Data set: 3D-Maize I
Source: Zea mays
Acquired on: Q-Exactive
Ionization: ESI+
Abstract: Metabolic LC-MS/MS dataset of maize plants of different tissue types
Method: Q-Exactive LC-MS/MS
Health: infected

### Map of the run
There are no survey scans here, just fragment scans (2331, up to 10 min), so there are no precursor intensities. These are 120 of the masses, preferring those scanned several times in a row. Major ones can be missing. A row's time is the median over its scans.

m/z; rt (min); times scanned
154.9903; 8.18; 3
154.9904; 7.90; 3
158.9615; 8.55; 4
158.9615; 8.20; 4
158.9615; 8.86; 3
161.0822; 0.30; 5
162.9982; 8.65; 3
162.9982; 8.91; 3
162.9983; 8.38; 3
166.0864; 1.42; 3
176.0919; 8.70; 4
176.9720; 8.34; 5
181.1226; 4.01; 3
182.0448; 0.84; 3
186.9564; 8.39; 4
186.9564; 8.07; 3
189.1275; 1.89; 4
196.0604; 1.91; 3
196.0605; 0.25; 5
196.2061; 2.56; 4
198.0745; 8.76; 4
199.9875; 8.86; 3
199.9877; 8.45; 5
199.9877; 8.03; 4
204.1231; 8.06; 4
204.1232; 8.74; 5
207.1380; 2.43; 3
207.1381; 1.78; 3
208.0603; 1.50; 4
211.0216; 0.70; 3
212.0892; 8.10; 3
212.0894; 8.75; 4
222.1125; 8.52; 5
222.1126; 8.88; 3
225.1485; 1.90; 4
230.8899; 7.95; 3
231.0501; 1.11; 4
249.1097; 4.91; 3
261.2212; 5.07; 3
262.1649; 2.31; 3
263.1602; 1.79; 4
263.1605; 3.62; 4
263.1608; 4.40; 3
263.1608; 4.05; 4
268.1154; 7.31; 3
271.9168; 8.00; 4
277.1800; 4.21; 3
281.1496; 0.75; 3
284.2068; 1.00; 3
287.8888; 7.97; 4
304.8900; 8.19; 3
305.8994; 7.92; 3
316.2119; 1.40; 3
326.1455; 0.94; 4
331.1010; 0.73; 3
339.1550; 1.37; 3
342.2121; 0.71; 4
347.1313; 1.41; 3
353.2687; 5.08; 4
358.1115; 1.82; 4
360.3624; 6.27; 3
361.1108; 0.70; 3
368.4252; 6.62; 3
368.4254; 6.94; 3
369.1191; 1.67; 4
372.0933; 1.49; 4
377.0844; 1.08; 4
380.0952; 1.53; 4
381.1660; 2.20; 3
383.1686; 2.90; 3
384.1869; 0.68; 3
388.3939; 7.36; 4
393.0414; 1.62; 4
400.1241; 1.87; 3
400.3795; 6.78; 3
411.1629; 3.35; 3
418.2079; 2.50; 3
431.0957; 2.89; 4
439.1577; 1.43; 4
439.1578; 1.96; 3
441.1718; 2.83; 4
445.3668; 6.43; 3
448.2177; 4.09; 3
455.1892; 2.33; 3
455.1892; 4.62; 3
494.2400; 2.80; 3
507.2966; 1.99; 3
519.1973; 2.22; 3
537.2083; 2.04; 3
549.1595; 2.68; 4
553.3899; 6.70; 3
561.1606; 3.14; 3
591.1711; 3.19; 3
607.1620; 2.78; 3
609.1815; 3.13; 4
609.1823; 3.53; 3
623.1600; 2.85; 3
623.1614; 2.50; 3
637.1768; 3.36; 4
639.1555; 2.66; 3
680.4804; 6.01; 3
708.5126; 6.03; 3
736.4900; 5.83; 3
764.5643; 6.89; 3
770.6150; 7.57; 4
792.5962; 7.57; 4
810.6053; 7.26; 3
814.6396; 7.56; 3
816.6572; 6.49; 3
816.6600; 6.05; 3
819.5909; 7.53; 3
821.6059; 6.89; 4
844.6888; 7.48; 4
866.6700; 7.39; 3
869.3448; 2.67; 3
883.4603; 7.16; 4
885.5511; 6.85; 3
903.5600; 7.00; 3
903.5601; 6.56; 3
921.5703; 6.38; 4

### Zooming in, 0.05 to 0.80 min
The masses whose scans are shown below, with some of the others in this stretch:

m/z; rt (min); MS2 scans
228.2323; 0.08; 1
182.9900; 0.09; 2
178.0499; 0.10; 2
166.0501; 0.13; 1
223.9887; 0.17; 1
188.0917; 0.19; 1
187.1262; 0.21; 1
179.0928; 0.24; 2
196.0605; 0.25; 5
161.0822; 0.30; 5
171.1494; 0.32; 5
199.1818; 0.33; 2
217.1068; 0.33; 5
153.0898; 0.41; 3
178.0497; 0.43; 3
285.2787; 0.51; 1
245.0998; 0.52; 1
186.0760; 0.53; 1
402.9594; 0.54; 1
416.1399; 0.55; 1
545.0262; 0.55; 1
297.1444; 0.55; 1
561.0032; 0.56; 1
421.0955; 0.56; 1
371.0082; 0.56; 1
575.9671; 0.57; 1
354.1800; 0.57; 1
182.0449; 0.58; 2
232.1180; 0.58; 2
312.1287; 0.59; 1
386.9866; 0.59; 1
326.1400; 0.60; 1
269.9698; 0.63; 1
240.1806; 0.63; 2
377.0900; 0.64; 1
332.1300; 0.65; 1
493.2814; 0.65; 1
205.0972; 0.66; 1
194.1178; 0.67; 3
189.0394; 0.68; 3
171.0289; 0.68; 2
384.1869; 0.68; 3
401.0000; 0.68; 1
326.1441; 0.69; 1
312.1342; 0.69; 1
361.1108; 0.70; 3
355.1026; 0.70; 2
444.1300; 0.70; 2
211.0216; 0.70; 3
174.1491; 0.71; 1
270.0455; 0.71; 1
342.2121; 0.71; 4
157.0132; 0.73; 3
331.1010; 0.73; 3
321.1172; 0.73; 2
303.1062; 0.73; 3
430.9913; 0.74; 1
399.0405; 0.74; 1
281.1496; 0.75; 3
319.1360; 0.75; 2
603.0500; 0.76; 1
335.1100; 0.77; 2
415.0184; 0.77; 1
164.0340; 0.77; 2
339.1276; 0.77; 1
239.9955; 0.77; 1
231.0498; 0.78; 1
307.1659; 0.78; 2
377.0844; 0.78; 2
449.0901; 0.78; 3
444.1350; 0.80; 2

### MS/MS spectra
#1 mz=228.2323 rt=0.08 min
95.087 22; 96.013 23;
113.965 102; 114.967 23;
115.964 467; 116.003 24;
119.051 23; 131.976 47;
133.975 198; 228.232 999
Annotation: Best ion formula, uncertain: C14H30NO+. This scan alone may not settle the call.

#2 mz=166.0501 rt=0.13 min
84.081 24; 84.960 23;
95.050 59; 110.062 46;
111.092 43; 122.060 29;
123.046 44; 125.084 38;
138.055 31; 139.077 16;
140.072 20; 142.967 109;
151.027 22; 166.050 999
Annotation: Best ion formula, uncertain: C8H8NO3+. This scan alone may not settle the call.

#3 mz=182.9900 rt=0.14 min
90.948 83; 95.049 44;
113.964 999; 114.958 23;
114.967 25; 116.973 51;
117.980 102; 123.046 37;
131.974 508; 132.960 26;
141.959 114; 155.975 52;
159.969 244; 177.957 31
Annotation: Reads as inorganic or metal-containing ion.

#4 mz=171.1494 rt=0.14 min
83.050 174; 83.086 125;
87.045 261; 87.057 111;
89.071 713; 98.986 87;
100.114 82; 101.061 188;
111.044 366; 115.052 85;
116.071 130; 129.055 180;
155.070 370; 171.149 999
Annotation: Best ion formula, uncertain: C9H19N2O+.

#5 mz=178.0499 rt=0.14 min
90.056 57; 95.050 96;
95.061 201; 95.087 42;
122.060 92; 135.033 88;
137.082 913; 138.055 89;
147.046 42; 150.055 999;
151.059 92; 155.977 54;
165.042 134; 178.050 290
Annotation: Best ion formula, uncertain: C9H8NO3+.
Chance of each structure: 5-Methoxyisatin, COc1ccc2c(c1)C(=O)C(=O)N2 as [M+H]+, p=0.09 | 2-Hydroxy-7-methoxy-2H-1,4-benzoxazin-3(4H)-one, COc1ccc2c(c1)OC(O)C(=O)N2 as [M+H-H2O]+, p=0.09 | none of these, p=0.82
Peak formulas, by exact mass: m/z 178.050 C9H8NO3+ (precursor) | m/z 165.042 C8H7NO3+• | m/z 150.055 C8H8NO2+ loss of CO | m/z 122.060 C7H8NO+ loss of C2O2 | m/z 95.050 C6H7O+ loss of C3HNO2

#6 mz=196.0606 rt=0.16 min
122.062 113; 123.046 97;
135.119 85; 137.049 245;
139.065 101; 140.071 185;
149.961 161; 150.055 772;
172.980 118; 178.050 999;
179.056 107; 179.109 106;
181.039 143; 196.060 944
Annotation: Likely formula C9H9NO4 ([M+H]+, ion C9H10NO4+).
Chance of each structure for C9H9NO4 [M+H]+: 2-Hydroxy-7-methoxy-2H-1,4-benzoxazin-3(4H)-one, COc1ccc2c(c1)OC(O)C(=O)N2, p=0.37 | none of these, p=0.63
Peak formulas, by exact mass: m/z 196.060 C9H10NO4+ (precursor) | m/z 178.050 C9H8NO3+ loss of H2O | m/z 150.055 C8H8NO2+ loss of CH2O2 | m/z 140.071 C7H10NO2+ loss of C2O2

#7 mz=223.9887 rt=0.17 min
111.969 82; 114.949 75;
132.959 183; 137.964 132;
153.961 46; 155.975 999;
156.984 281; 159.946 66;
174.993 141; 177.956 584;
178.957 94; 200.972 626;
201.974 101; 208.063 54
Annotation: Reads as inorganic or metal-containing ion.

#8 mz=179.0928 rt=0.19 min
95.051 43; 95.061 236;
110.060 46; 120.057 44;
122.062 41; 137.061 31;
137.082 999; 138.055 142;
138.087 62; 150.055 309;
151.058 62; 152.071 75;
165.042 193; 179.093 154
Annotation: Best ion formula, uncertain: C8H11N4O+.
Peak formulas, by exact mass: m/z 179.093 C8H11N4O+ (precursor) | m/z 150.055 C6H6N4O+• | m/z 137.082 C6H9N4+ loss of C2H2O | m/z 110.060 C6H8NO+ loss of C2H3N3 | m/z 95.061 C5H7N2+ loss of C3H4N2O

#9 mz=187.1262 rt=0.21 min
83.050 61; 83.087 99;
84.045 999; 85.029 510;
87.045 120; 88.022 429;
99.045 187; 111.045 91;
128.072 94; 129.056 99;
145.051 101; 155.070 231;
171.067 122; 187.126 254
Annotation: Best ion formula, uncertain: C9H19N2S+. The call may need more than this one scan. Much of the strong signal is not assigned to this ion.

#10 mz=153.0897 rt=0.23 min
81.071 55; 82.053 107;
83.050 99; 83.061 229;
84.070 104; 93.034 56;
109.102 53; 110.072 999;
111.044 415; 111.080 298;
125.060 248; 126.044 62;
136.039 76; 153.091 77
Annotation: Best ion formula, uncertain: C9H13O2+.

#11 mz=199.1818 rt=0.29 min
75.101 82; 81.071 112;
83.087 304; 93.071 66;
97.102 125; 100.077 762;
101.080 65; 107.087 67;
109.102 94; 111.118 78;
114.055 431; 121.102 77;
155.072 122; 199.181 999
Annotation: Best ion formula, uncertain: C11H23N2O+.

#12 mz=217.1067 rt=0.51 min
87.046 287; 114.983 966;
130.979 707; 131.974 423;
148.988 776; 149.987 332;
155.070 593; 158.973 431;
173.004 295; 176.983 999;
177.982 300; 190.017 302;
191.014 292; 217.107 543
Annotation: Ion formula C10H17O5+; adduct and structure open. This scan alone may not settle the call. Much of the strong signal is not assigned to this ion.

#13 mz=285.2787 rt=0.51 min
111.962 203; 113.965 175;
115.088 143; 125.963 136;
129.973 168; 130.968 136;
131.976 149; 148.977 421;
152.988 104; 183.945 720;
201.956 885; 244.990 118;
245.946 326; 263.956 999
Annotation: Ion formula C18H37O2+; adduct and structure open. This scan alone may not settle the call. Much of the strong signal is not assigned to this ion.

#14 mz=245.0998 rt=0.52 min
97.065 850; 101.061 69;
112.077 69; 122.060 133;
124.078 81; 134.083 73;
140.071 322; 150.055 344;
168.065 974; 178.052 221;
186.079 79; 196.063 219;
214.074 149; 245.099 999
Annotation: Low-mass fragments fit 122.060 C7H8NO+. Formula: undetermined. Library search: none.

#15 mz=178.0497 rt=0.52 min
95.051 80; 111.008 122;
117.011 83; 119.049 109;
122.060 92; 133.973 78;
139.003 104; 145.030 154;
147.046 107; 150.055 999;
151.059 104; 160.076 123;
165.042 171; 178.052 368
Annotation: Likely formula C9H7NO3 ([M+H]+, ion C9H8NO3+). This scan alone may not settle the call.
Chance of each structure for C9H7NO3 [M+H]+: 5-Methoxyisatin, COc1ccc2c(c1)C(=O)C(=O)N2, p=0.19 | none of these, p=0.81
Peak formulas, by exact mass: m/z 178.052 C9H8NO3+ (precursor) | m/z 165.042 C8H7NO3+• | m/z 150.055 C8H8NO2+ loss of CO | m/z 122.060 C7H8NO+ loss of C2O2 | m/z 119.049 C8H7O+ loss of CHNO2 | m/z 111.008 C5H3O3+ loss of C4H5N

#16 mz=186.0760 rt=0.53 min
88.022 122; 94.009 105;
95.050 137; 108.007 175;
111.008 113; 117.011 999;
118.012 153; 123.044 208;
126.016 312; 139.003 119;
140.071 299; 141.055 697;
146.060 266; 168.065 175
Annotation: Ion formula C8H12NO4+; adduct and structure open. Much of the strong signal is not assigned to this ion.

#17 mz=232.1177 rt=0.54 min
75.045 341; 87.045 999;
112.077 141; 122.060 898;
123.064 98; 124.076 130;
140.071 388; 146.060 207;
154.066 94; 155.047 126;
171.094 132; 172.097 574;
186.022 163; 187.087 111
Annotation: Best ion formula, uncertain: C10H18NO5+.
Chance of each structure for C10H17NO5 [M+H]+: 2-[acetyl(2-acetyloxyethyl)amino]ethyl acetate, CC(=O)OCCN(CCOC(C)=O)C(C)=O, p=0.19 | none of these, p=0.81
Peak formulas, by exact mass: m/z 172.097 C8H14NO3+ loss of C2H4O2 | m/z 146.060 C9H8NO+ | m/z 140.071 C7H10NO2+ loss of C3H8O3 | m/z 124.076 C7H10NO+ | m/z 122.060 C7H8NO+ | m/z 87.045 C4H7O2+ | m/z 75.045 C3H7O2+

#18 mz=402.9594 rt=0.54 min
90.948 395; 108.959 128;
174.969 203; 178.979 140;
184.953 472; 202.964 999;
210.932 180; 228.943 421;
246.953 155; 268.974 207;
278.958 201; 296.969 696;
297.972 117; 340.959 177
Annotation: Reads as inorganic or metal-containing ion.

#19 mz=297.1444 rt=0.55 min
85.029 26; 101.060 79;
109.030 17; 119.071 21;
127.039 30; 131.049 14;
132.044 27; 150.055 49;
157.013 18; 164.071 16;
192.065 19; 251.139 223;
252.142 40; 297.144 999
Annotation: Best ion formula, uncertain: C14H21N2O5+.
Chance of each structure for C14H20N2O5 [M+H]+: CCCCCNC(Cc1ccc(O)c([N+](=O)[O-])c1)C(=O)O (in silico), p=0.06 | CCCC(C)NC(Cc1ccc(O)c([N+](=O)[O-])c1)C(=O)O, p=0.04 | none of these, p=0.90
Peak formulas, by exact mass: m/z 297.144 C14H21N2O5+ (precursor) | m/z 251.139 C13H19N2O3+ loss of CH2O2 | m/z 192.065 C10H10NO3+ | m/z 164.071 C9H10NO2+ | m/z 157.013 C6H5O5+ | m/z 150.055 C8H8NO2+ | m/z 132.044 C8H6NO+ | m/z 131.049 C9H7O+ | m/z 127.039 C6H7O3+ | m/z 119.071 C5H11O3+ | m/z 101.060 C5H9O2+ | m/z 85.029 C4H5O2+

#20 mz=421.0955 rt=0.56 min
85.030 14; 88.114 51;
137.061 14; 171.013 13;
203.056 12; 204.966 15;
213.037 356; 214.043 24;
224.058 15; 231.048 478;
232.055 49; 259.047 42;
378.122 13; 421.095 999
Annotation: Best ion formula, uncertain: C14H22NaO13+.
Chance of each structure for C14H22O13 [M+Na]+: Ammonium alginate, COC1OC(C(=O)O)C(OC2OC(C(=O)O)C(OC)C(O)C2O)C(O)C1O, p=0.26 | COC(=O)C1OC(OC2OC(C(=O)OC)C(O)C(O)C2O)C(O)C(O)C1O, p=0.05 | COC(=O)C1OC(OC2C(O)OC(C(=O)OC)C(O)C2O)C(O)C(O)C1O, p=0.03 | COC1C(C(=O)O)OC(OC2C(C(=O)O)OC(O)C(O)C2OC)C(O)C1O, p=0.03 | none of these, p=0.63
Peak formulas, by exact mass: m/z 421.095 C14H22NaO13+ (precursor) | m/z 259.047 C10H11O8+ | m/z 231.048 C7H12NaO7+ | m/z 213.037 C7H10NaO6+

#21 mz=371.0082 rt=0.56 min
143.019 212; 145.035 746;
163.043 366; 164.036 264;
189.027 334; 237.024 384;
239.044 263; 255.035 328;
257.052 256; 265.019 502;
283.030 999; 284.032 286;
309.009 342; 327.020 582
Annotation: Precursor loses CO2 to 327.020. Formula: undetermined. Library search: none.

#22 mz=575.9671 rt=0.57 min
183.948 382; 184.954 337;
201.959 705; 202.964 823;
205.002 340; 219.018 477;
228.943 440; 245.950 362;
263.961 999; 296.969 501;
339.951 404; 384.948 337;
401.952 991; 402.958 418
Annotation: Reads as inorganic or metal-containing ion.

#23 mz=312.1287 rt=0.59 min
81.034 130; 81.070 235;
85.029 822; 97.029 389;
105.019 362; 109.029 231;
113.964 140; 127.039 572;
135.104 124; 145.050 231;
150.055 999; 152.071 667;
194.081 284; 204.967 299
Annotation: Low-mass fragments fit 109.029 C6H5O2+, 105.019 C3H5O4+, 97.029 C5H5O2+, 85.029 C4H5O2+, 81.070 C6H9+, 81.034 C5H5O+. Formula: undetermined. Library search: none.

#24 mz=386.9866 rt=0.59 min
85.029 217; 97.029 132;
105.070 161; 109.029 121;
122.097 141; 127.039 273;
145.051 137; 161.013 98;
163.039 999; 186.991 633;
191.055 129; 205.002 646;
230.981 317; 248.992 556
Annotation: Low-mass fragments fit 122.097 C8H12N+, 109.029 C6H5O2+, 105.070 C8H9+, 97.029 C5H5O2+, 85.029 C4H5O2+. Formula: undetermined. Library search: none.

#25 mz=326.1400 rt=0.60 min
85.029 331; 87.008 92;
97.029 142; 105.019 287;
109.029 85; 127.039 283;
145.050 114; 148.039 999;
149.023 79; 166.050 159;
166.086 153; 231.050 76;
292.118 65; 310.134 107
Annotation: Low-mass fragments fit 109.029 C6H5O2+, 105.019 C3H5O4+, 97.029 C5H5O2+, 87.008 C3H3O3+, 85.029 C4H5O2+. Candidate ion formulas, none certain: C19H20NO4+ 0.44. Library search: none.

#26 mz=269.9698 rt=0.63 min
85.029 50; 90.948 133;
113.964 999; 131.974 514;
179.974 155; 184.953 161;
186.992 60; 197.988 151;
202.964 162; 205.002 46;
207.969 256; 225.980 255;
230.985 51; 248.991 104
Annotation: Reads as inorganic or metal-containing ion.

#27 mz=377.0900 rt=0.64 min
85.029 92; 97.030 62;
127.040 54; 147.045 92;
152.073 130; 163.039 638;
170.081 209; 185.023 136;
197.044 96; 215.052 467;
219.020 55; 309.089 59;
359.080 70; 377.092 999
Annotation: Precursor loses H2O to 359.080. Low-mass fragments fit 127.040 C6H7O3+, 85.029 C4H5O2+. Formula: undetermined. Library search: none.

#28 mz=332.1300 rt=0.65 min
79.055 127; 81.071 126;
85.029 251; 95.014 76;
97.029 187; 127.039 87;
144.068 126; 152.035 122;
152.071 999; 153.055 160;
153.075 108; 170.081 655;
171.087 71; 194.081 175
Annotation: Low-mass fragments fit 153.055 C8H9O3+, 97.029 C5H5O2+, 85.029 C4H5O2+, 81.071 C6H9+, 79.055 C6H7+. Formula: undetermined. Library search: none.

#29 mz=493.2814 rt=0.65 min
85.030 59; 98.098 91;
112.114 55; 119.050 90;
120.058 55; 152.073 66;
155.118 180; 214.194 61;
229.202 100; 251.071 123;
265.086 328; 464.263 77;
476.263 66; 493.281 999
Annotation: [M+H]+ of C28H36N4O4; a weak lead is O=C1C2c3cc(ccc3OC2c2ccc(O)cc2)C2CC(O)=NCCCN1CCCCNCCCN2 or something close to it. Class: 2-arylbenzofuran flavonoids. This scan alone may not settle the call.
Chance of each structure for C28H36N4O4 [M+H]+: O=C1C2c3cc(ccc3OC2c2ccc(O)cc2)C2CC(O)=NCCCN1CCCCNCCCN2, p=0.30 | O=C1CC2NCCCCNCCCN(CCCN1)C(=O)C1c3cc2ccc3OC1c1ccc(O)cc1, p=0.07 | O=C1CC2NCCCNCCCCN(CCCN1)C(=O)C=Cc1ccc(O)c(c1)Oc1ccc2cc1, p=0.06 | O=C1CC2NCCCNCCCCN(CCCN1)C(=O)C1c3c(cccc32)OC1c1ccc(O)cc1, p=0.05 | none of these, p=0.52
Peak formulas, by exact mass: m/z 493.281 C28H37N4O4+ (precursor) | m/z 265.086 C17H13O3+ | m/z 251.071 C16H11O3+ | m/z 229.202 C11H25N4O+ | m/z 155.118 C8H15N2O+ | m/z 119.050 C8H7O+

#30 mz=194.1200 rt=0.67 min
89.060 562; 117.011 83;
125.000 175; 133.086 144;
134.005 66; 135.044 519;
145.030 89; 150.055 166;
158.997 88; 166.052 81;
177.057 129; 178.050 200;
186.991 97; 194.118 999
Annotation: Likely formula C11H15NO2 ([M+H]+, ion C11H16NO2+).
Peak formulas, by exact mass: m/z 194.118 C11H16NO2+ (precursor) | m/z 150.055 C8H8NO2+ loss of C3H8 | m/z 135.044 C8H7O2+ loss of C3H9N

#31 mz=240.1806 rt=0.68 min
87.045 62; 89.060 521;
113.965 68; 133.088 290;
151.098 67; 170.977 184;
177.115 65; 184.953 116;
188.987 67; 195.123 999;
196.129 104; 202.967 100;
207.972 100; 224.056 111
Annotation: Best ion formula, uncertain: C10H26NO5+.
Peak formulas, by exact mass: m/z 195.123 C8H19O5+ loss of C2H7N | m/z 89.060 C4H9O2+

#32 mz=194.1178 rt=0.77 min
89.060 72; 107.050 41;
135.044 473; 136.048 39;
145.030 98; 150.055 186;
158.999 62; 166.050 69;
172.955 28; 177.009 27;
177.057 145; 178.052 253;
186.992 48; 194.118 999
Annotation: Best ion formula, uncertain: C11H16NO2+.
Peak formulas, by exact mass: m/z 194.118 C11H16NO2+ (precursor) | m/z 150.055 C8H8NO2+ loss of C3H8 | m/z 135.044 C8H7O2+ loss of C3H9N | m/z 107.050 C7H7O+ loss of C4H9NO

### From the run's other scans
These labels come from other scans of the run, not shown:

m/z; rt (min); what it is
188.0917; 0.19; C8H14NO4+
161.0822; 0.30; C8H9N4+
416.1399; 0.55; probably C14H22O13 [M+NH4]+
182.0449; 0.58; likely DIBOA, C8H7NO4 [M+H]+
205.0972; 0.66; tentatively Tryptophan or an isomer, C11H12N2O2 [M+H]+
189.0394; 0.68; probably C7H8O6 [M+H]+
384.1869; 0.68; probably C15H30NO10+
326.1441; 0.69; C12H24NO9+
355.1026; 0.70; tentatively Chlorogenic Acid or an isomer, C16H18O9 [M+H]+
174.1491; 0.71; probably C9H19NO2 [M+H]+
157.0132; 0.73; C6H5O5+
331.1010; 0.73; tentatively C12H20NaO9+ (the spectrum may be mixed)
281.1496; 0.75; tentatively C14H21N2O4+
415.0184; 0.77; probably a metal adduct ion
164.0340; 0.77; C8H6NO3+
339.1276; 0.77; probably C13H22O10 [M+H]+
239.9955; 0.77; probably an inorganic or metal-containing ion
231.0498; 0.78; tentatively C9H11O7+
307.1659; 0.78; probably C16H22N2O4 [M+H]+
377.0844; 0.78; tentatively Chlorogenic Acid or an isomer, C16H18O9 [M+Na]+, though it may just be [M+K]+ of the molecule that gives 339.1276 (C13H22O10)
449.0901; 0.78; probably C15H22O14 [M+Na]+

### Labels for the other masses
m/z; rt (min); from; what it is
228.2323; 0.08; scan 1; tentatively C14H30NO+
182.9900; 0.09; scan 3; probably an inorganic or metal-containing ion
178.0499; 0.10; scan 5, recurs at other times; tentatively C9H8NO3+ (perhaps background, or a peak's tail)
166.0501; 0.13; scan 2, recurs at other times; tentatively C8H8NO3+ (perhaps background, or a peak's tail)
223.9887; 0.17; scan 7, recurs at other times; probably an inorganic or metal-containing ion (perhaps background, or a peak's tail)
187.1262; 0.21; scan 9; tentatively C9H19N2S+ (the spectrum may be mixed)
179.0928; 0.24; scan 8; tentatively C8H11N4O+
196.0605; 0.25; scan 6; probably C9H9NO4 [M+H]+
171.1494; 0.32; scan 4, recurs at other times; tentatively C9H19N2O+ (perhaps background, or a peak's tail)
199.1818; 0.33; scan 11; tentatively C11H23N2O+
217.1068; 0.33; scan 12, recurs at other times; probably C10H17O5+ (the spectrum may be mixed) (perhaps background, or a peak's tail)
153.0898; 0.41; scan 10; tentatively C9H13O2+
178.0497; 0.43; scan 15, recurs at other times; probably C9H7NO3 [M+H]+ (perhaps background, or a peak's tail)
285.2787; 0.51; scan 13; probably C18H37O2+ (the spectrum may be mixed)
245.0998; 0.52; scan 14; unassigned
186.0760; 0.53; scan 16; probably C8H12NO4+ (the spectrum may be mixed)
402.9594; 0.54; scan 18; probably an inorganic or metal-containing ion
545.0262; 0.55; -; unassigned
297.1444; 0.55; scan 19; tentatively C14H21N2O5+
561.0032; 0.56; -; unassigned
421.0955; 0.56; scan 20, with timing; probably [M+Na]+ of the molecule that gives 416.1399 (C14H22O13)
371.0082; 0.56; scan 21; unassigned
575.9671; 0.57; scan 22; probably an inorganic or metal-containing ion
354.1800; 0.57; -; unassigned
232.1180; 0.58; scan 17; tentatively C10H18NO5+
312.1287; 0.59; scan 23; unassigned
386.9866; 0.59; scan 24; unassigned
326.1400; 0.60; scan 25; unassigned
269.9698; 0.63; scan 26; probably an inorganic or metal-containing ion
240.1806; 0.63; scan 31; tentatively C10H26NO5+
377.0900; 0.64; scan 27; unassigned
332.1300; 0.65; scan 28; unassigned
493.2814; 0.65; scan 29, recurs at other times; tentatively O=C1C2c3cc(ccc3OC2c2ccc(O)cc2)C2CC(O)=NCCCN1CCCCNCCCN2 or an isomer, C28H36N4O4 [M+H]+ (perhaps background, or a peak's tail)
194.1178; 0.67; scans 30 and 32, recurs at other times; probably C11H15NO2 [M+H]+ (perhaps background, or a peak's tail)
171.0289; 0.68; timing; probably [M+H-H2O]+ of the molecule that gives 189.0394 (C7H8O6)
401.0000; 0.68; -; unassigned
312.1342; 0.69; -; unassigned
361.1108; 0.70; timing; probably [M+Na]+ of the molecule that gives 339.1276 (C13H22O10)
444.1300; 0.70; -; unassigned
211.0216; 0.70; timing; probably [M+Na]+ of the molecule that gives 189.0394 (C7H8O6)
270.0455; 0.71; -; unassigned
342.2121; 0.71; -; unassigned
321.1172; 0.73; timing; probably [M+H-H2O]+ of the molecule that gives 339.1276 (C13H22O10)
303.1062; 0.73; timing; probably [M+H-2H2O]+ of the molecule that gives 339.1276 (C13H22O10)
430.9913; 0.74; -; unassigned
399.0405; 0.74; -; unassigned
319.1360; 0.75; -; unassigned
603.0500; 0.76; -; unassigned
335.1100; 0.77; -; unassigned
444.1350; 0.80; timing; probably [M+NH4]+ of the molecule that gives 449.0901 (C15H22O14)

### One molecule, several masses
- At 0.55 min, 2 masses probably come from one molecule, C14H22O13: 416.1399 [M+NH4]+ and 421.0955 [M+Na]+.
- At 0.68 min, 3 masses probably come from one molecule, C7H8O6: 189.0394 [M+H]+, 211.0216 [M+Na]+ and 171.0289 [M+H-H2O]+.
- At 0.77 min, 4 masses probably come from one molecule, C13H22O10: 339.1276 [M+H]+, 361.1108 [M+Na]+, 321.1172 [M+H-H2O]+ and 303.1062 [M+H-2H2O]+.
- At 0.78 min, 2 masses probably come from one molecule, C15H22O14: 449.0901 [M+Na]+ and 444.1350 [M+NH4]+.